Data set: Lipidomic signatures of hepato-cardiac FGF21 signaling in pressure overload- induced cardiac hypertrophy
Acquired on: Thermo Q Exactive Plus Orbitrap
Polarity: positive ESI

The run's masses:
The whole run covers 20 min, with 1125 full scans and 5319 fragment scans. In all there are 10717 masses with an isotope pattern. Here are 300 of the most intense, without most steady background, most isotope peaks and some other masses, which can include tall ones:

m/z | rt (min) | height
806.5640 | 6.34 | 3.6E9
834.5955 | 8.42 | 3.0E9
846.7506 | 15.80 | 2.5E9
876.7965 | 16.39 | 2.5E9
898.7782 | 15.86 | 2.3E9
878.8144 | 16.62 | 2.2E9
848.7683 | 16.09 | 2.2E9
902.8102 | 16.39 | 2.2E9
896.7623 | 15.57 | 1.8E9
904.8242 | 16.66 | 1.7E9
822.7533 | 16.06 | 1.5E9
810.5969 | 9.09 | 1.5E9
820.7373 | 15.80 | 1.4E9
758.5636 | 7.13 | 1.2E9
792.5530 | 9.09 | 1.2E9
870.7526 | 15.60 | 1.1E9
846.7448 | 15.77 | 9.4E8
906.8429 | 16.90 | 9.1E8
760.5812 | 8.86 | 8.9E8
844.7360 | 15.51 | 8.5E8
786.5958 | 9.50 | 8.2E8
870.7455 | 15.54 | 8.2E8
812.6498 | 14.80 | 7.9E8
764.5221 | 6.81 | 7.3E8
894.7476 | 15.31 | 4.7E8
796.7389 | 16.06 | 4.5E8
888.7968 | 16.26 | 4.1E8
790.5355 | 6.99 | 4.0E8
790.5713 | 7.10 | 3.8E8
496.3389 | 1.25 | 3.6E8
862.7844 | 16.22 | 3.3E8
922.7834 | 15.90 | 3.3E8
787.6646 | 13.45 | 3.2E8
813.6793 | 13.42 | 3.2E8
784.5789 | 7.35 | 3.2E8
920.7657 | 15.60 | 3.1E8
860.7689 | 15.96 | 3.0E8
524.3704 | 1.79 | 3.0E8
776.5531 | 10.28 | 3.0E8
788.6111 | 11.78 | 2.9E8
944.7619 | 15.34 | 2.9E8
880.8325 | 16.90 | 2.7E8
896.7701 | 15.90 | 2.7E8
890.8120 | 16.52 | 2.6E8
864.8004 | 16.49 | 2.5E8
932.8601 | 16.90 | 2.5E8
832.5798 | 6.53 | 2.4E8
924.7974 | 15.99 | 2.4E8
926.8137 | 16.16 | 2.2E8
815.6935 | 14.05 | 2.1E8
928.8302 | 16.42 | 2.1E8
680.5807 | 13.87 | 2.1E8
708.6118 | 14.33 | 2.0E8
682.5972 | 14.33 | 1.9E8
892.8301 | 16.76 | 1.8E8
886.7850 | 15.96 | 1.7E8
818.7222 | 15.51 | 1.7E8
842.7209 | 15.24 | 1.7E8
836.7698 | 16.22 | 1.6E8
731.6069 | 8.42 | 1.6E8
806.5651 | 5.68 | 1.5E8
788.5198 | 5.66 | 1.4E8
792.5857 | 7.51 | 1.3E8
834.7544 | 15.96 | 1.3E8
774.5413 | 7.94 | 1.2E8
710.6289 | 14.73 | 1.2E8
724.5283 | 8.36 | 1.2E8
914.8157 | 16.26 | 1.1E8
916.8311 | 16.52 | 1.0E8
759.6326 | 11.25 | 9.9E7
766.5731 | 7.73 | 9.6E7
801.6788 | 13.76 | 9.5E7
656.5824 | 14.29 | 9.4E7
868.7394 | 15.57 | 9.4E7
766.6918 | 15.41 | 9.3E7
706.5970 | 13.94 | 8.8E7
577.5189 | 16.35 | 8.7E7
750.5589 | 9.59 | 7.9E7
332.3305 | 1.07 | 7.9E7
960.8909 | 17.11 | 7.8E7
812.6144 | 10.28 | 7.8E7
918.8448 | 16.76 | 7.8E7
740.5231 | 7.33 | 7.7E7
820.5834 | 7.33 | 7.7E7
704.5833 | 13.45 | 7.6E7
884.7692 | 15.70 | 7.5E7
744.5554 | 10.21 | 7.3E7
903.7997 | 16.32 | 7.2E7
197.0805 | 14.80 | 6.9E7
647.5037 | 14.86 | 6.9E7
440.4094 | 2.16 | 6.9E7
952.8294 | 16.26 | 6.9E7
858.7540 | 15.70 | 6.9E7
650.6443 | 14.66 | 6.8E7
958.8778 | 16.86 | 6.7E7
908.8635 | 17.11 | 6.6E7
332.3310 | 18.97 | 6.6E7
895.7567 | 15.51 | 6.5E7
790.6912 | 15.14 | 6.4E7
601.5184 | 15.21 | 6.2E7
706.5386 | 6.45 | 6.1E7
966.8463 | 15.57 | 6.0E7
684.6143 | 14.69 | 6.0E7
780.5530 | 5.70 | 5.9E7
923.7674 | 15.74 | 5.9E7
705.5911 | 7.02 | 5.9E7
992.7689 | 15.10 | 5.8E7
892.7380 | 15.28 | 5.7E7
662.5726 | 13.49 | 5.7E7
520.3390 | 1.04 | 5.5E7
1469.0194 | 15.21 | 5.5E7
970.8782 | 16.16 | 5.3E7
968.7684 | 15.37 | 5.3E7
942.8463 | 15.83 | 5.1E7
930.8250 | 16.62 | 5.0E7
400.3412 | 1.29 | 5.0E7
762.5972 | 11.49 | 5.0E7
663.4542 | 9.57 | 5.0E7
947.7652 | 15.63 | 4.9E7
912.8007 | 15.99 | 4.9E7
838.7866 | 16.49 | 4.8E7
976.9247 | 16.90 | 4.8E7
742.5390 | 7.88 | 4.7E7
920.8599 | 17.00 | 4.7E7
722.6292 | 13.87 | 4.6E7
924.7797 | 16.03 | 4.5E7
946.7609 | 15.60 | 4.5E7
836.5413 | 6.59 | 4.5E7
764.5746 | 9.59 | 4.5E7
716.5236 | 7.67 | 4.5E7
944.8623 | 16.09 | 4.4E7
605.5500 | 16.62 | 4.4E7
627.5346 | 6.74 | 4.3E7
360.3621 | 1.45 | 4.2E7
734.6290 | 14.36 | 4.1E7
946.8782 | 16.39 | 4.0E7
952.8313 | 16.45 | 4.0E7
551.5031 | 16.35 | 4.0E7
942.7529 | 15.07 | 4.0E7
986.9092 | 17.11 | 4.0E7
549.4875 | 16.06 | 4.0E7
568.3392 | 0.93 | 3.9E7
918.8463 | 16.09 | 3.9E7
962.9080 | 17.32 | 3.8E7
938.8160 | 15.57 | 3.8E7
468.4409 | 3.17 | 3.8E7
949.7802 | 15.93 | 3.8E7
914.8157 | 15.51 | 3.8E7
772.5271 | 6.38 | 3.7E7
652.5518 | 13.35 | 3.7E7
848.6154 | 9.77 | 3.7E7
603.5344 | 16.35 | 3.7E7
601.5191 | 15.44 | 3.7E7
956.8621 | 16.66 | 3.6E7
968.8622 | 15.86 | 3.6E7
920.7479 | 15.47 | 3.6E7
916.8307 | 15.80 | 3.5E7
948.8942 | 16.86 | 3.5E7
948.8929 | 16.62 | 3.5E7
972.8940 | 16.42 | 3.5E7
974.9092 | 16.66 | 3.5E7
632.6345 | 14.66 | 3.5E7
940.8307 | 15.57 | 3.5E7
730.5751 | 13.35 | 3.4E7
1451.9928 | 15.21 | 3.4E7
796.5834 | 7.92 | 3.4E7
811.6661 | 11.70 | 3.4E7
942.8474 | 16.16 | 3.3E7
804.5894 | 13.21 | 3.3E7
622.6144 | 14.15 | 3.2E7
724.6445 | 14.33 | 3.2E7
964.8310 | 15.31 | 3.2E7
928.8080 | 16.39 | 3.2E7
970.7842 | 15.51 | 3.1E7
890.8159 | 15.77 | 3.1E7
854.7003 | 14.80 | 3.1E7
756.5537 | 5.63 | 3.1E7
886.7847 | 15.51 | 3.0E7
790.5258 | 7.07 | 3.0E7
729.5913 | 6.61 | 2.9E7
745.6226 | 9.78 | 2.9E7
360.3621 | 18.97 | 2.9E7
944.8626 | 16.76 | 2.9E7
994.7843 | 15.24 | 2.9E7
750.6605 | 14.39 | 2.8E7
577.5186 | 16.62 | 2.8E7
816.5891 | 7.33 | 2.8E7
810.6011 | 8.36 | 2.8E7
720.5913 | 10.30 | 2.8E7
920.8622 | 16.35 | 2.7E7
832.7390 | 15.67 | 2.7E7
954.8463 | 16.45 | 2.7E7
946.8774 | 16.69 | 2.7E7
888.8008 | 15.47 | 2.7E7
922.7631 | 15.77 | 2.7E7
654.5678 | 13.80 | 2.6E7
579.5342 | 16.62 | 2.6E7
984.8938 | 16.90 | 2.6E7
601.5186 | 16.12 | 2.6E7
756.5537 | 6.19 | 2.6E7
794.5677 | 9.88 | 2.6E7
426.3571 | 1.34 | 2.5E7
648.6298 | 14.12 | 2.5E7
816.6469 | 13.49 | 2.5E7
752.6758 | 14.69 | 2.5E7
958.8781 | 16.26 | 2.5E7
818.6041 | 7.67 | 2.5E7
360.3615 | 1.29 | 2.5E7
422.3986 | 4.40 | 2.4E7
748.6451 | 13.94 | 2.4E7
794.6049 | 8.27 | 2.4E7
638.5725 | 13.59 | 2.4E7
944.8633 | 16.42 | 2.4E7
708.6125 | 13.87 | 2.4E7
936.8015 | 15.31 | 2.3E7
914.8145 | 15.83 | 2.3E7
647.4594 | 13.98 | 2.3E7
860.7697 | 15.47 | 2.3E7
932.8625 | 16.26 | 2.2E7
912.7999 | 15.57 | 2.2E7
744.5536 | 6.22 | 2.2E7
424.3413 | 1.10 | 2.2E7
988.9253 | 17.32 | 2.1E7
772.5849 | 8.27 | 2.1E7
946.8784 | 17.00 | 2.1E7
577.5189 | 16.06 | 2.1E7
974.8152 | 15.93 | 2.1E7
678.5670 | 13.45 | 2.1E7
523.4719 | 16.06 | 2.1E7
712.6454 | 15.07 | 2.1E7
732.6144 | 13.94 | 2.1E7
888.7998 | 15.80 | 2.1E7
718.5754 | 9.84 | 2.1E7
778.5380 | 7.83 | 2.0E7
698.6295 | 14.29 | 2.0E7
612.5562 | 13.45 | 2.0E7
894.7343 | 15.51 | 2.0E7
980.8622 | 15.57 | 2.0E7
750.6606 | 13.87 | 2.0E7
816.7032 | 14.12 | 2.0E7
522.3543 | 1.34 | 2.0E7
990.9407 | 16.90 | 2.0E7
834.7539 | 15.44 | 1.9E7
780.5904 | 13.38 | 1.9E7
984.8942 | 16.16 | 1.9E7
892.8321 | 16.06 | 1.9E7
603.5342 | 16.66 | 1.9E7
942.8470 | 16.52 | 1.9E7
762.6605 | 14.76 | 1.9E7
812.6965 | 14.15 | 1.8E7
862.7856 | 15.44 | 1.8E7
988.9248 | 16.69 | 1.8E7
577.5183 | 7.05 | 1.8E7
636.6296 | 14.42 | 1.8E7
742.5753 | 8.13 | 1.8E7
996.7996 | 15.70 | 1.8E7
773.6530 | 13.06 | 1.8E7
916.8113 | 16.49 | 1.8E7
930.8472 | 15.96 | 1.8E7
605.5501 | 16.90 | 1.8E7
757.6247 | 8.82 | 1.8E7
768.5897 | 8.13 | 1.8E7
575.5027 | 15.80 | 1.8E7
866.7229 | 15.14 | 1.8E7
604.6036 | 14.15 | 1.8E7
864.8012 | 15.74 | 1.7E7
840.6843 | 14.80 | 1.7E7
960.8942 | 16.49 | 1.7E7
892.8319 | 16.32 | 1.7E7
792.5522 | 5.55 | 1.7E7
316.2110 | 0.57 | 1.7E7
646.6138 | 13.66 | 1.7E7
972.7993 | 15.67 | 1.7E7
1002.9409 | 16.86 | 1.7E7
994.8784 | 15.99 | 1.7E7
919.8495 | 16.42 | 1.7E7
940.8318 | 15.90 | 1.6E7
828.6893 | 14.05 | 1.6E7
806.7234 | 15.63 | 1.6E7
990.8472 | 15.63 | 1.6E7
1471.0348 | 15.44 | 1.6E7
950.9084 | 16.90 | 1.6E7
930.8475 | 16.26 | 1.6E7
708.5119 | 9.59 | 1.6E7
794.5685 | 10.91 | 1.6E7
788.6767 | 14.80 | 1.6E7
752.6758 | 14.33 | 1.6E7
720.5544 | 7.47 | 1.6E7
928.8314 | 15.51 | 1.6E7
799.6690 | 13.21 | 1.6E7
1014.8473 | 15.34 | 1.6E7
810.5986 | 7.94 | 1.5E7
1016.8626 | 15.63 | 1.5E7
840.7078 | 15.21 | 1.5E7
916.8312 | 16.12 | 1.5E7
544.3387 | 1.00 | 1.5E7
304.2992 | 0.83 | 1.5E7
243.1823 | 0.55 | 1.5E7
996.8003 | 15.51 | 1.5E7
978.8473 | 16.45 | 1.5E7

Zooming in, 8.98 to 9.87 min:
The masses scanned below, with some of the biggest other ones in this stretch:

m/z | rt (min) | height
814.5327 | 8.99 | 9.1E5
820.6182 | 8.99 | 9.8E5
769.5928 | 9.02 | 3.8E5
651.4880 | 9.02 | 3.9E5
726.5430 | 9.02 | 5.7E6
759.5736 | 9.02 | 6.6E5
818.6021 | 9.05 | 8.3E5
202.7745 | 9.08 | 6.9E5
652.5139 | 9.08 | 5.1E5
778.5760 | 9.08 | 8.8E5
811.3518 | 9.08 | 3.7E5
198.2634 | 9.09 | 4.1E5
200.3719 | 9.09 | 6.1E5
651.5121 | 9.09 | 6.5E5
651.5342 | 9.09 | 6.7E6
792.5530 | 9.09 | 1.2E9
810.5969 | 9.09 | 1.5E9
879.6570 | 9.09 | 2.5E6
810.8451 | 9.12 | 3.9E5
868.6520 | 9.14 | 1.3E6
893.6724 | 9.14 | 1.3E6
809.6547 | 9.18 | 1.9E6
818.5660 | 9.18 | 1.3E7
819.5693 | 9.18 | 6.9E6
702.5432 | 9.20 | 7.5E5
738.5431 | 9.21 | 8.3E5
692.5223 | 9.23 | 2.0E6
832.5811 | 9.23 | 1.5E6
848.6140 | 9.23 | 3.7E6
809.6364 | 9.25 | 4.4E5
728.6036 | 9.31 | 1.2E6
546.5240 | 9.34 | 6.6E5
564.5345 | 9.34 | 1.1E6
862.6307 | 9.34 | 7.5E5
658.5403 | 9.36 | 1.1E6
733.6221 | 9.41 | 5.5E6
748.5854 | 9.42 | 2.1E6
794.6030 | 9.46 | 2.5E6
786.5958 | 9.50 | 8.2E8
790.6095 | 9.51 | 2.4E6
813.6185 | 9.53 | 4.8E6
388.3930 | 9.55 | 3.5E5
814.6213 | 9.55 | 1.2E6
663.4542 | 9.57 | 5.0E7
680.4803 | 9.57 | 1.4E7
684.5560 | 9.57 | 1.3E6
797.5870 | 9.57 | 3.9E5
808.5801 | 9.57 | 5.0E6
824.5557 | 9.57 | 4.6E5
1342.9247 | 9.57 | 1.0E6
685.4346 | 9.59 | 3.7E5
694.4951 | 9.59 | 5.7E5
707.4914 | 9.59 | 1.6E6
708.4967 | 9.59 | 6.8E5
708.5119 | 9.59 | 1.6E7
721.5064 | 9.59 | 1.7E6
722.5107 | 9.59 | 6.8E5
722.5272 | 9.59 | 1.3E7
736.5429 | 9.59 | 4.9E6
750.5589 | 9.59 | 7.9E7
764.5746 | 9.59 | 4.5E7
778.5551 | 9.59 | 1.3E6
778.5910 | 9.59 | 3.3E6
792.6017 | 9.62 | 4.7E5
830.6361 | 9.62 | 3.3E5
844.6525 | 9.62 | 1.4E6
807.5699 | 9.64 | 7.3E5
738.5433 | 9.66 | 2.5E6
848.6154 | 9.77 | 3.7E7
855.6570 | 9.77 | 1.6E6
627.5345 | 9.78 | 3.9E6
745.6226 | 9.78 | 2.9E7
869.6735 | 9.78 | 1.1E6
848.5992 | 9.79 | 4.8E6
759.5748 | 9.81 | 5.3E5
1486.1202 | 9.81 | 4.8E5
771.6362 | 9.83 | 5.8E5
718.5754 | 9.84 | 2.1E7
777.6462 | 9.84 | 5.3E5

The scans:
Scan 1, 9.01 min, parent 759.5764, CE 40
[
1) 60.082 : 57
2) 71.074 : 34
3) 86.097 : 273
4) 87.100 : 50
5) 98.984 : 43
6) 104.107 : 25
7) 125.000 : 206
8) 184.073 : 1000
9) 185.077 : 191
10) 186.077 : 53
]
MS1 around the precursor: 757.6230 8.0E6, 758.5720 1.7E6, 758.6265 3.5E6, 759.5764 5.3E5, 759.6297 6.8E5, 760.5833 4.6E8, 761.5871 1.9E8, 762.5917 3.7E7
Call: Probably PC 34:2, C42H80NO8P, as [M+H]+. What was isolated is the M+1 isotope of that ion. The spectrum may be mixed.

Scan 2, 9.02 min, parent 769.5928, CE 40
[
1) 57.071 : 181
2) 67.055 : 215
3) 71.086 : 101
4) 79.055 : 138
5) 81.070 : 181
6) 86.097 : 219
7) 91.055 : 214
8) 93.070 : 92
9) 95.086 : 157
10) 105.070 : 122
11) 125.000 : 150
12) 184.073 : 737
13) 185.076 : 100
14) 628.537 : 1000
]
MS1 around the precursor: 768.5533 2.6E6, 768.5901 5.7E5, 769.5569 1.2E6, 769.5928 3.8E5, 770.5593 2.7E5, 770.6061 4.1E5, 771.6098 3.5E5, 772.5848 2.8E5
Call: Probably PC O-36:4, C44H82NO7P, as [M+H]+. What was isolated is the M+1 isotope of that ion. The spectrum may be mixed.

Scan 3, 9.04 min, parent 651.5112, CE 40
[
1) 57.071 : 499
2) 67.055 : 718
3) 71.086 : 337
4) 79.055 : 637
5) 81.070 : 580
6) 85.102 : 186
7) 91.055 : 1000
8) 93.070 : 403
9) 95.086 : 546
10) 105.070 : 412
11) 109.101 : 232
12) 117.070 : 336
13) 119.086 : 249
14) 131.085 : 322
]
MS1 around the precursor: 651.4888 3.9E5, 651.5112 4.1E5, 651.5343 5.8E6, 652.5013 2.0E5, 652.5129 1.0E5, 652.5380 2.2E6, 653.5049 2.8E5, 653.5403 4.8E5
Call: Small ions: 131.085 C10H11+, 119.086 C9H11+, 117.070 C9H9+, 109.101 C8H13+, 105.070 C8H9+, 95.086 C7H11+, 93.070 C7H9+, 91.055 C7H7+, 85.102 C6H13+, 81.070 C6H9+, 79.055 C6H7+, 71.086 C5H11+, 67.055 C5H7+, 57.071 C4H9+. Possible markers: 91.055 (benzyl or tropylium). Formula candidates: C46H67O2+, score 0.29; C40H72ClO4+, score 0.13. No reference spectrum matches. The spectrum may be mixed.

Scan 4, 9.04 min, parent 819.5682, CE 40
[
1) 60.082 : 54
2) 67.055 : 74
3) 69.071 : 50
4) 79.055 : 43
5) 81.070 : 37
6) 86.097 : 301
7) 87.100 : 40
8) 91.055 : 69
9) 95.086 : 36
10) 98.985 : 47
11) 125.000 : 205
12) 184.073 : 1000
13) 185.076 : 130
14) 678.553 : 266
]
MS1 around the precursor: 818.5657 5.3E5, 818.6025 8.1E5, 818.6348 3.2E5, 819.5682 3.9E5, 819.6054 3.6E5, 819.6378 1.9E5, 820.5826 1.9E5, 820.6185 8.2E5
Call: Ion formula probably C47H81NO8P+. What was isolated is the M+1 isotope of that ion. The spectrum may be mixed.

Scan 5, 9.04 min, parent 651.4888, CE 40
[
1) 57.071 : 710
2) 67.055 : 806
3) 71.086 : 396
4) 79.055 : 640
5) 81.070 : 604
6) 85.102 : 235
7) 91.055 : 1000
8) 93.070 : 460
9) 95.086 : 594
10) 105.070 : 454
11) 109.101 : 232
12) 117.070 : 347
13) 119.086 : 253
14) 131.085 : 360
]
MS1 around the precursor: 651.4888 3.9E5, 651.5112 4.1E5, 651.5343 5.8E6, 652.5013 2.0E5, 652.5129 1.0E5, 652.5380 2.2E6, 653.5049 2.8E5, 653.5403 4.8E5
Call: Small ions: 131.085 C10H11+, 119.086 C9H11+, 117.070 C9H9+, 109.101 C8H13+, 105.070 C8H9+, 95.086 C7H11+, 93.070 C7H9+, 91.055 C7H7+, 85.102 C6H13+, 81.070 C6H9+, 79.055 C6H7+, 71.086 C5H11+, 67.055 C5H7+, 57.071 C4H9+. Possible markers: 91.055 (benzyl or tropylium). Formula: undetermined. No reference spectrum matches. The spectrum may be mixed.

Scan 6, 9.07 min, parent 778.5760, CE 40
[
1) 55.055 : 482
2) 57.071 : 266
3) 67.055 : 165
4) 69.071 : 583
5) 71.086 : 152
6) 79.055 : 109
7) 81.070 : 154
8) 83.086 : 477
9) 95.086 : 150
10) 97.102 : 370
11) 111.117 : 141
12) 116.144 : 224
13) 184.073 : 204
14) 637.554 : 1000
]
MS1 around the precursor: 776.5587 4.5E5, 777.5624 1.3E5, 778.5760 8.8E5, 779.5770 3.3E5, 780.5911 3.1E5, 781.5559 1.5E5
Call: Ion formula C45H81NO7P+; adduct and structure open. Likely class: Glycerophospholipids.
Assigned peaks: 55.055: C4H7+; 57.071: C4H9+; 67.055: C5H7+; 69.071: C5H9+; 71.086: C5H11+; 79.055: C6H7+; 81.070: C6H9+; 83.086: C6H11+; 95.086: C7H11+; 97.102: C7H13+; 111.117: C8H15+; 116.144: C7H18N+

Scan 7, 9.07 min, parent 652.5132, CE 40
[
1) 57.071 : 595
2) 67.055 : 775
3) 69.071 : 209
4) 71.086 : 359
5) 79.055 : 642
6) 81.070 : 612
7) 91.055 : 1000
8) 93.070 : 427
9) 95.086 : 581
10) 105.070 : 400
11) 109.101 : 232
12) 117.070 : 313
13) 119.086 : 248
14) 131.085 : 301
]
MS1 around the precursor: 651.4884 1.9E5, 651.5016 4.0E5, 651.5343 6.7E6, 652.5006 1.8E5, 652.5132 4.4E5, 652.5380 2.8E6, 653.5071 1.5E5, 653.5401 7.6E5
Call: Formula candidates: C38H70NO7+, score 0.61. Assuming C38H70NO7+: assigned product ions: 131.085 C10H11+, 119.086 C9H11+, 117.070 C9H9+, 109.101 C8H13+, 105.070 C8H9+, 95.086 C7H11+, 93.070 C7H9+, 91.055 C7H7+, 81.070 C6H9+, 79.055 C6H7+, 71.086 C5H11+, 69.071 C5H9+, 67.055 C5H7+, 57.071 C4H9+. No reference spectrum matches. The spectrum may be mixed.

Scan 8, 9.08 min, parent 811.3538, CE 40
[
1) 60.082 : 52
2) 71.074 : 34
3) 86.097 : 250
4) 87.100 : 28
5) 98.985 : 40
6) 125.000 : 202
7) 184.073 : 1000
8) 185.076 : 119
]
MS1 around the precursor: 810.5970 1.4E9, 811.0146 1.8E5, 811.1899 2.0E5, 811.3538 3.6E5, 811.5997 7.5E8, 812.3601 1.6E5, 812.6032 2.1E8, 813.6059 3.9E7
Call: Small ions: 86.097 C5H12N+, 60.082 C3H10N+. Formula: undetermined. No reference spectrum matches. The spectrum may be mixed.

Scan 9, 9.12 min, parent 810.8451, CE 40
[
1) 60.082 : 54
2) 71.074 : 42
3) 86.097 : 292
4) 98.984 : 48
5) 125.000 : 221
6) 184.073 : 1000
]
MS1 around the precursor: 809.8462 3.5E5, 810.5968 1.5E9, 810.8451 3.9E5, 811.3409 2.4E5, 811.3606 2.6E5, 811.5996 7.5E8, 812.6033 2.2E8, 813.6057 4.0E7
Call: Small ions: 86.097 C5H12N+, 60.082 C3H10N+. Formula: undetermined. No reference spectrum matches. The spectrum may be mixed.

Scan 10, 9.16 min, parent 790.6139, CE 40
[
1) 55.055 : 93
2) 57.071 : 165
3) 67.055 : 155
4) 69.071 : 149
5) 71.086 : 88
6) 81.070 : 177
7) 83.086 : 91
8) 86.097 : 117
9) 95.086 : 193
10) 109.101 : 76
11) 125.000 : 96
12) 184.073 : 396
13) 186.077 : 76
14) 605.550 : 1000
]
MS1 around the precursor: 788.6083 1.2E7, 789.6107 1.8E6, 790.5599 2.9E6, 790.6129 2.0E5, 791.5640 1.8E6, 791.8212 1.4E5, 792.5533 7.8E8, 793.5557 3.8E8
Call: Small ions: 109.101 C8H13+, 95.086 C7H11+, 86.097 C5H12N+, 83.086 C6H11+, 81.070 C6H9+, 71.086 C5H11+, 69.071 C5H9+, 67.055 C5H7+, 57.071 C4H9+, 55.055 C4H7+. Formula: undetermined. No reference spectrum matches. The spectrum may be mixed.

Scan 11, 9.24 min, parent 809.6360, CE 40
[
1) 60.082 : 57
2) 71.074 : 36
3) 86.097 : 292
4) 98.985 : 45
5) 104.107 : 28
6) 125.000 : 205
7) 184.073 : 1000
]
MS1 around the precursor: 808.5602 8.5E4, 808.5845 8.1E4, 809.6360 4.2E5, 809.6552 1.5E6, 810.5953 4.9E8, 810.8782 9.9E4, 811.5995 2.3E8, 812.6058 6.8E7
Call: Small ions: 86.097 C5H12N+, 60.082 C3H10N+. Formula: undetermined. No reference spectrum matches. The spectrum may be mixed.

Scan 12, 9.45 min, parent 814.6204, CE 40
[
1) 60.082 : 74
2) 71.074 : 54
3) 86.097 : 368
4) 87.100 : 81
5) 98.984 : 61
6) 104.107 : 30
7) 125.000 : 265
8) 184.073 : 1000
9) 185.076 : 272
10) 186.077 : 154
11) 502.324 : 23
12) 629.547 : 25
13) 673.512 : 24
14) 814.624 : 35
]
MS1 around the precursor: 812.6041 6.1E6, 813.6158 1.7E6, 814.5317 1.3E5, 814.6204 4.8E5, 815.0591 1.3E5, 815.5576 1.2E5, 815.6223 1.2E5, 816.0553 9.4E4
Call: Probably PC 38:3, C46H86NO8P, as [M+H]+. What was isolated is the M+2 isotope of that ion.

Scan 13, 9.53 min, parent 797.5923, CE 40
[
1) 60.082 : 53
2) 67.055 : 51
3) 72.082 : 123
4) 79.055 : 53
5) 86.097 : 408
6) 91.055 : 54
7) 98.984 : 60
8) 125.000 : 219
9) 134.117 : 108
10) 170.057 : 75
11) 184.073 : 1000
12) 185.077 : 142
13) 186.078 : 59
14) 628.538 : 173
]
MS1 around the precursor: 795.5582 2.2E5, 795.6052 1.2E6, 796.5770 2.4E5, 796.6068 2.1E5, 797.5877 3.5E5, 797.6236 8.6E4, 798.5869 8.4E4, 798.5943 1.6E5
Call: Ion formula probably C45H83NO8P+.

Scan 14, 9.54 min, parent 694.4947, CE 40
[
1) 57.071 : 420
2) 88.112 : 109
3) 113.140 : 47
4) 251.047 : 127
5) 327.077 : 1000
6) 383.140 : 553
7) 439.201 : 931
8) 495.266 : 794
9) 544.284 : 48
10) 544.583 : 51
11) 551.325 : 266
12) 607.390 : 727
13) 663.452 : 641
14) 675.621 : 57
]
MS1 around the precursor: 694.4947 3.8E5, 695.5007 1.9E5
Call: Small ions: 88.112 C5H14N+, 57.071 C4H9+. Formula candidates: C36H72NO9S+, score 0.08. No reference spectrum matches.

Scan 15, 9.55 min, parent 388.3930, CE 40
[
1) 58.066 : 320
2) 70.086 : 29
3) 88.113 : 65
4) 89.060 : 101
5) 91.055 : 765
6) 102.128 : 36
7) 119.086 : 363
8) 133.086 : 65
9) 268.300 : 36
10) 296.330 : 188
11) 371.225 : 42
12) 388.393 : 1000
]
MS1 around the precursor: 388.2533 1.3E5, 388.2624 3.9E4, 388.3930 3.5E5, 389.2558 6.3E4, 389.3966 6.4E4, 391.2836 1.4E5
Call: Likely N-Benzyldimethylstearyl ammonium, CCCCCCCCCCCCCCCCCC[N+](C)(C)Cc1ccccc1 or a close isomer (C27H50N, [M]+). Likely class: Benzene and substituted derivatives.
Assigned peaks: 58.066: C3H8N+; 88.113: C5H14N+; 91.055: C7H7+; 102.128: C6H16N+; 119.086: C9H11+; 268.300: C18H38N+; 388.393: C27H50N+ precursor

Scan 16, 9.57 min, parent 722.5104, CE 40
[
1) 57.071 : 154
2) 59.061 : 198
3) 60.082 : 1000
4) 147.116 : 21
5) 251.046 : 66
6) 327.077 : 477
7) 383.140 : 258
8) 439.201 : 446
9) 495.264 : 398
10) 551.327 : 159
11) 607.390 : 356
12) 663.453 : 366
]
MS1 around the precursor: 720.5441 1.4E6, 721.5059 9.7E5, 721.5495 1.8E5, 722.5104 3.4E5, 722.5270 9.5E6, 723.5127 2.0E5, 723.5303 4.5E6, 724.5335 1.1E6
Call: Ion formula C43H73KNO5+; adduct and structure open. This ion alone may not settle the call. Much of the strong signal is not assigned to this ion. The spectrum may be mixed.

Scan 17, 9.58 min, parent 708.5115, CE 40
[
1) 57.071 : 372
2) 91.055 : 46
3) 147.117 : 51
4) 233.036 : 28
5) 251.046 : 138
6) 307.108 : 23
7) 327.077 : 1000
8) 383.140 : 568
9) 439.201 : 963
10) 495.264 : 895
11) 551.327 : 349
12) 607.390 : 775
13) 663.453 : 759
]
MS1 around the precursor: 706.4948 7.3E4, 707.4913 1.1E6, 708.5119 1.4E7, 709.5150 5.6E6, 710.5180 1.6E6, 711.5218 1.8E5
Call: Small ions: 147.117 C11H15+, 57.071 C4H9+. Formula: undetermined. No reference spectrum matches.

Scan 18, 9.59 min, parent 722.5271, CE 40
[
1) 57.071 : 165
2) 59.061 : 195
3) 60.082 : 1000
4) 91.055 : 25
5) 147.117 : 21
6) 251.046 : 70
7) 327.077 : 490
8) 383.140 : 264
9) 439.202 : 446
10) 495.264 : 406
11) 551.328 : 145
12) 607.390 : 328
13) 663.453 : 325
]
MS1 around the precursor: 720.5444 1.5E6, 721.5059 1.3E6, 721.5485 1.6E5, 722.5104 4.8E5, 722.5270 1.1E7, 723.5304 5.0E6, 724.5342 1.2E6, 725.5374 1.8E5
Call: Small ions: 60.082 C3H10N+, 59.061 C2H7N2+, 57.071 C4H9+. Formula: undetermined. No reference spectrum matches.

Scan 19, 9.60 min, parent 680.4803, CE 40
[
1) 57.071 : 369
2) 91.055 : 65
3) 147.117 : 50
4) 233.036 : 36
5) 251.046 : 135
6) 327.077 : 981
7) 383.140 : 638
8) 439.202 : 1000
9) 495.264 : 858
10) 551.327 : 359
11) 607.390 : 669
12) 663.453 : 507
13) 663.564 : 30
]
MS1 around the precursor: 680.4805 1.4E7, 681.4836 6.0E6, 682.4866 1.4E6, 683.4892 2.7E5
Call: Ion formula probably C42H67NO4P+. Likely class: Organic phosphoric acids and derivatives.
Assigned peaks: 57.071: C4H9+; 91.055: C7H7+; 147.117: C11H15+; 251.046: C12H12O4P+; 327.077: C18H16O4P+; 383.140: C22H24O4P+; 551.327: C34H48O4P+; 607.390: C38H56O4P+ loss of C4H11N; 663.453: C42H64O4P+ loss of NH3

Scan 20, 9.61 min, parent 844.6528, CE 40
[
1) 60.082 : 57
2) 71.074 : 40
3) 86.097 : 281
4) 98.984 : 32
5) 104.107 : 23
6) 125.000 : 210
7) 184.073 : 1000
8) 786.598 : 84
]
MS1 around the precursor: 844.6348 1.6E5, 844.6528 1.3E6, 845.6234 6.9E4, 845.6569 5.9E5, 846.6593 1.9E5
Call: Small ions: 86.097 C5H12N+, 60.082 C3H10N+. Formula: undetermined. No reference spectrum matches.

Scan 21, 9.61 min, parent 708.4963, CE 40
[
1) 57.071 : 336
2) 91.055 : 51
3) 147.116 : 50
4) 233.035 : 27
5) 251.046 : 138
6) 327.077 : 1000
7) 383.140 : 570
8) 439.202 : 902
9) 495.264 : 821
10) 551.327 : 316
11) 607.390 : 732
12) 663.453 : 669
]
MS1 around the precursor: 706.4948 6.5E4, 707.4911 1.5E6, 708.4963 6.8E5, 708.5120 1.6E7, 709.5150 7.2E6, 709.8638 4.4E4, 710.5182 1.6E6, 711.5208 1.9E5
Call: Small ions: 91.055 C7H7+, 57.071 C4H9+. Formula: undetermined. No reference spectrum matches. The spectrum may be mixed.

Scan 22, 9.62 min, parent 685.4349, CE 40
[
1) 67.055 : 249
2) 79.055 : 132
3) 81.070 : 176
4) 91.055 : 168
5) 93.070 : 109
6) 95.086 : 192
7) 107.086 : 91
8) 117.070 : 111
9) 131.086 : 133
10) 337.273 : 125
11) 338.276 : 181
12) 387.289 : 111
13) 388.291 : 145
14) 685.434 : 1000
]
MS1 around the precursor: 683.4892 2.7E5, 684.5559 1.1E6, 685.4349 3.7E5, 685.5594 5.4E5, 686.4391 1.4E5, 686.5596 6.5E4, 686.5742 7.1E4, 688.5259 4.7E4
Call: Comes out with scan 19, and the two masses fit one molecule, C42H63O4P, as [M+NH4]+ there and [M+Na]+ here. Tentatively Tris(2,4-di-tert-butylphenyl)phosphate, CC(C)(C)c1ccc(OP(=O)(Oc2ccc(C(C)(C)C)cc2C(C)(C)C)Oc2ccc(C(C)(C)C)cc2C(C)(C)C)c(C(C)(C)C)c1 (C42H63O4P, [M+Na]+). Likely class: Organic phosphoric acids and derivatives. This ion alone may not settle the call. The spectrum may be mixed.
Assigned peaks: 67.055: C5H7+; 79.055: C6H7+; 81.070: C6H9+; 91.055: C7H7+; 93.070: C7H9+; 95.086: C7H11+; 107.086: C8H11+; 117.070: C9H9+; 131.086: C10H11+; 685.434: C42H63NaO4P+ precursor

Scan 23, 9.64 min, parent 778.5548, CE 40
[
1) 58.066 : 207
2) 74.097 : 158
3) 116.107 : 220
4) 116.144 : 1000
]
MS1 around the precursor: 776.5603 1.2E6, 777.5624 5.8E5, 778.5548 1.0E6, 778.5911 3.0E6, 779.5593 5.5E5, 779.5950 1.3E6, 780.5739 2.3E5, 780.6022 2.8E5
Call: Ion formula probably C45H79NO7P+. What was isolated is the M+2 isotope of that ion. The spectrum may be mixed.

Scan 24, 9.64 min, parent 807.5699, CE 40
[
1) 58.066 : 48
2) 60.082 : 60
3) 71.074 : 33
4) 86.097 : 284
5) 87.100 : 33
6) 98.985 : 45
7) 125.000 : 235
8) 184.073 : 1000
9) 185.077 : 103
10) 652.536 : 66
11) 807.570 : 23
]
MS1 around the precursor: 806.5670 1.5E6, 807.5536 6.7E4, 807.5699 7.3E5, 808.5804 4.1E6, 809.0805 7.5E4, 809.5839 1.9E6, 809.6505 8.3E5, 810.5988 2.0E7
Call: Probably PC 38:6, C46H80NO8P, as [M+H]+. What was isolated is the M+1 isotope of that ion.

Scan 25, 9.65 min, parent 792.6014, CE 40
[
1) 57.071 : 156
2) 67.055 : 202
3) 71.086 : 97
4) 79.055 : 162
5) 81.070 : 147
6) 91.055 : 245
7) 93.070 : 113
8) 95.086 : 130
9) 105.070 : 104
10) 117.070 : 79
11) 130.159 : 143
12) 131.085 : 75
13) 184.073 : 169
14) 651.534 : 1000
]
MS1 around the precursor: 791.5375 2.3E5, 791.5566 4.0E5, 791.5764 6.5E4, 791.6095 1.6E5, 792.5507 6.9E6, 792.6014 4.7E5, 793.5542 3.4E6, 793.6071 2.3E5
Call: Small ions: 131.085 C10H11+, 130.159 C8H20N+, 117.070 C9H9+, 105.070 C8H9+, 95.086 C7H11+, 93.070 C7H9+, 91.055 C7H7+, 81.070 C6H9+, 79.055 C6H7+, 71.086 C5H11+, 67.055 C5H7+, 57.071 C4H9+. Possible markers: 91.055 (benzyl or tropylium). Formula: undetermined. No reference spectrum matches. The spectrum may be mixed.

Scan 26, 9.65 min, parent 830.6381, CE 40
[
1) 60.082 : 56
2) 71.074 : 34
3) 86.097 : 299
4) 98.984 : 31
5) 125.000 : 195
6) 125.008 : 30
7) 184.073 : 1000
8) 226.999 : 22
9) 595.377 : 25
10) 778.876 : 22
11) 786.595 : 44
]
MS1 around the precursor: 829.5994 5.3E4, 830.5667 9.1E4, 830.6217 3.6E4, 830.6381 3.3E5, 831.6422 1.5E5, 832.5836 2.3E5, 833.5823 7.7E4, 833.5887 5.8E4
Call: Small ions: 86.097 C5H12N+, 60.082 C3H10N+. Formula: undetermined. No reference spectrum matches.

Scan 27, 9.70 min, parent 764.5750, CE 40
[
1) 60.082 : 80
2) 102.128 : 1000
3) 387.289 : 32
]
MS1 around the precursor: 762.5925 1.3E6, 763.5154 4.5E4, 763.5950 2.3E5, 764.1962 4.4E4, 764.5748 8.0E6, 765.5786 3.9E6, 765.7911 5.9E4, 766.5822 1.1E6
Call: Small ions: 102.128 C6H16N+, 60.082 C3H10N+. Formula: undetermined. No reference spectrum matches.

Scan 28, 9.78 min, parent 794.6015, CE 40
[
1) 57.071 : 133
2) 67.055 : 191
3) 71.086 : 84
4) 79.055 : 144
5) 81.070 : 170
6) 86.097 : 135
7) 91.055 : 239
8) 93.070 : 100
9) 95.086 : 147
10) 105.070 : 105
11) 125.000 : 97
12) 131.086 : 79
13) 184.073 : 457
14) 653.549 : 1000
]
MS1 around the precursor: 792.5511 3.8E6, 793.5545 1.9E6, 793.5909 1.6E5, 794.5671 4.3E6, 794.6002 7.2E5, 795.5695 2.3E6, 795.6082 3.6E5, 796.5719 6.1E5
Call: Probably PC O-38:5, C46H84NO7P, as [M+H]+. This scan alone may not settle the call. The spectrum may be mixed.
Assigned peaks: 57.071: C4H9+; 67.055: C5H7+; 71.086: C5H11+; 79.055: C6H7+; 81.070: C6H9+; 86.097: C5H12N+; 91.055: C7H7+; 93.070: C7H9+; 95.086: C7H11+; 105.070: C8H9+; 125.000: C2H6O4P+; 131.086: C10H11+; 184.073: C5H15NO4P+

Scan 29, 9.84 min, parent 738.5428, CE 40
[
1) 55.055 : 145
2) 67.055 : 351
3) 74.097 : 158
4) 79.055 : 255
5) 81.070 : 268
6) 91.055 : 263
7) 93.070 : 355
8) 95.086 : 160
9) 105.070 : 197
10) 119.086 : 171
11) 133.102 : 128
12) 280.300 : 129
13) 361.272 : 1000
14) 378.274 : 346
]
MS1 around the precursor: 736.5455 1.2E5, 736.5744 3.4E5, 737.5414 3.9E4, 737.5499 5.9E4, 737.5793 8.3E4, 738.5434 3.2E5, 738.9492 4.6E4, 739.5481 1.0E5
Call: Ion formula C42H77NO7P+; adduct and structure open. Likely class: Glycerophospholipids.
Assigned peaks: 55.055: C4H7+; 67.055: C5H7+; 74.097: C4H12N+; 79.055: C6H7+; 81.070: C6H9+; 91.055: C7H7+; 93.070: C7H9+; 95.086: C7H11+; 105.070: C8H9+; 119.086: C9H11+; 133.102: C10H13+; 280.300: C19H38N+

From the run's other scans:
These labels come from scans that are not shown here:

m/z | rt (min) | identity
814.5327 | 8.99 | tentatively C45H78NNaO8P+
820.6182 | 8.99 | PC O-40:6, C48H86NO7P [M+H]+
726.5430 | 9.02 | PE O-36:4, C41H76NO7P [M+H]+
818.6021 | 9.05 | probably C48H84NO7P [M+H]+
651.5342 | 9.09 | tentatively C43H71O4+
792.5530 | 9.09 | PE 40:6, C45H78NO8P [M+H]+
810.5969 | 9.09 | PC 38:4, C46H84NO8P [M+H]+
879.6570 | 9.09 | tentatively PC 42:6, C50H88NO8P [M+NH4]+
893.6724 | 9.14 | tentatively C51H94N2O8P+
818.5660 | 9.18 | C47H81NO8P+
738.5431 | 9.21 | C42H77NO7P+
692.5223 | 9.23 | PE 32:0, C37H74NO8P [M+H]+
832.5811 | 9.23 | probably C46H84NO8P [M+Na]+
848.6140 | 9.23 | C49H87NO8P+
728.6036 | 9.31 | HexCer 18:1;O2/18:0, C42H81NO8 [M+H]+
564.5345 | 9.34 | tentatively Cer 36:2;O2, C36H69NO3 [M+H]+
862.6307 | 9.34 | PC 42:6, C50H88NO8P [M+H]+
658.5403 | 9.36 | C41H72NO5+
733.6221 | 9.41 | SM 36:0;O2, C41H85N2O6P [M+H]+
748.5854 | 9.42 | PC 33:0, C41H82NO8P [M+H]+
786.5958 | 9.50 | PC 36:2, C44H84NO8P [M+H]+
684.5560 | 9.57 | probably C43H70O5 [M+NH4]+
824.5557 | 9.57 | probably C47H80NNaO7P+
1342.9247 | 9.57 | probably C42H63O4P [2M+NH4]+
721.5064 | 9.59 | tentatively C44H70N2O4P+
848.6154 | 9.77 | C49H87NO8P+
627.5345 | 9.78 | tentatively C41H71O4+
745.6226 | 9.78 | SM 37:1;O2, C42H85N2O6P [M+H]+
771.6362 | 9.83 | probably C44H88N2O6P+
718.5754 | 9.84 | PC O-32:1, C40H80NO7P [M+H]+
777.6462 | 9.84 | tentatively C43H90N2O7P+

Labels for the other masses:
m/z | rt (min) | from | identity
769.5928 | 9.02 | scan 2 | perhaps an isotope peak of C44H83NO7P+
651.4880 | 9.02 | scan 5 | unknown
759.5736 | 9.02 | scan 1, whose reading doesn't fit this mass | unknown
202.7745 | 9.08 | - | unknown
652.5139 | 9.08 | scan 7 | unknown
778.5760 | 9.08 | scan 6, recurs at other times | C45H81NO7P+ (perhaps background, or a peak's tail)
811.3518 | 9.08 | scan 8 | unknown
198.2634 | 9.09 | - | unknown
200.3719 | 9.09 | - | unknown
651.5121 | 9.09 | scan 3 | unknown
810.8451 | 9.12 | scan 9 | unknown
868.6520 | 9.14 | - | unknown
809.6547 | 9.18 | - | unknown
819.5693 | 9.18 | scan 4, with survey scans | probably an isotope peak of 818.5660
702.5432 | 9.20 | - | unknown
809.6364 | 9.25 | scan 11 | unknown
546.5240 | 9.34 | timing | probably [M+H-H2O]+ of the molecule that gives 564.5345 (tentatively Cer 36:2;O2)
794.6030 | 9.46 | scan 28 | likely PC O-38:5, C46H84NO7P [M+H]+ (the spectrum may be mixed)
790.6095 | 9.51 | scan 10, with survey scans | probably an isotope peak of 786.5958
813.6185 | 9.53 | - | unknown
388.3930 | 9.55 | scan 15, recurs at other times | likely N-Benzyldimethylstearyl ammonium or an isomer, C27H50N [M]+, usually a lab contaminant (perhaps background, or a peak's tail)
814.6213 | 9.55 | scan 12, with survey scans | probably an isotope peak of 813.6185
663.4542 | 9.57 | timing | probably [M+H]+ of the molecule that gives 685.4346 (tentatively Tris(2,4-di-tert-butylphenyl)phosphate), usually a lab contaminant
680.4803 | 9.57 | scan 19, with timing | probably [M+NH4]+ of the molecule that gives 685.4346 (tentatively Tris(2,4-di-tert-butylphenyl)phosphate), usually a lab contaminant
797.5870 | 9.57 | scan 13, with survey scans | probably an isotope peak of 796.5814
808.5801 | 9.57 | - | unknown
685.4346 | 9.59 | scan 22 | tentatively Tris(2,4-di-tert-butylphenyl)phosphate, C42H63O4P [M+Na]+ (the spectrum may be mixed), usually a lab contaminant
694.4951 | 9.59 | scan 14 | unknown
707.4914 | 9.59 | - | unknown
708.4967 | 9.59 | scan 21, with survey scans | probably an isotope peak of 707.4914
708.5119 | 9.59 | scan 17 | unknown
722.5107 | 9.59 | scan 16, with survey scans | probably an isotope peak of 721.5064, and not the ion that its scan alone suggests
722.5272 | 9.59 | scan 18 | unknown
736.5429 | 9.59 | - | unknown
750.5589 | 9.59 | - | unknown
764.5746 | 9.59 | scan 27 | unknown
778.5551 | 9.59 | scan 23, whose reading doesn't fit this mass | unknown
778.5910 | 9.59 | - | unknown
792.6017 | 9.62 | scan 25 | unknown
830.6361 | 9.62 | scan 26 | unknown
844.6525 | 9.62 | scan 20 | unknown
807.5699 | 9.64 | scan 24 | perhaps an isotope peak of C46H81NO8P+
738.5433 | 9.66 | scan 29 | C42H77NO7P+
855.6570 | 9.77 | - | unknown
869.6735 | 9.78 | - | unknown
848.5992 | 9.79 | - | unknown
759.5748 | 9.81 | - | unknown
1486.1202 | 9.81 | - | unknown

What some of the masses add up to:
- At 9.34 min, 2 masses probably come from one molecule, tentatively Cer 36:2;O2 (C36H69NO3): 564.5345 [M+H]+ and 546.5240 [M+H-H2O]+.
- At 9.59 min, 3 masses probably come from one molecule, tentatively Tris(2,4-di-tert-butylphenyl)phosphate (C42H63O4P), usually a lab contaminant: 685.4346 [M+Na]+, 663.4542 [M+H]+ and 680.4803 [M+NH4]+.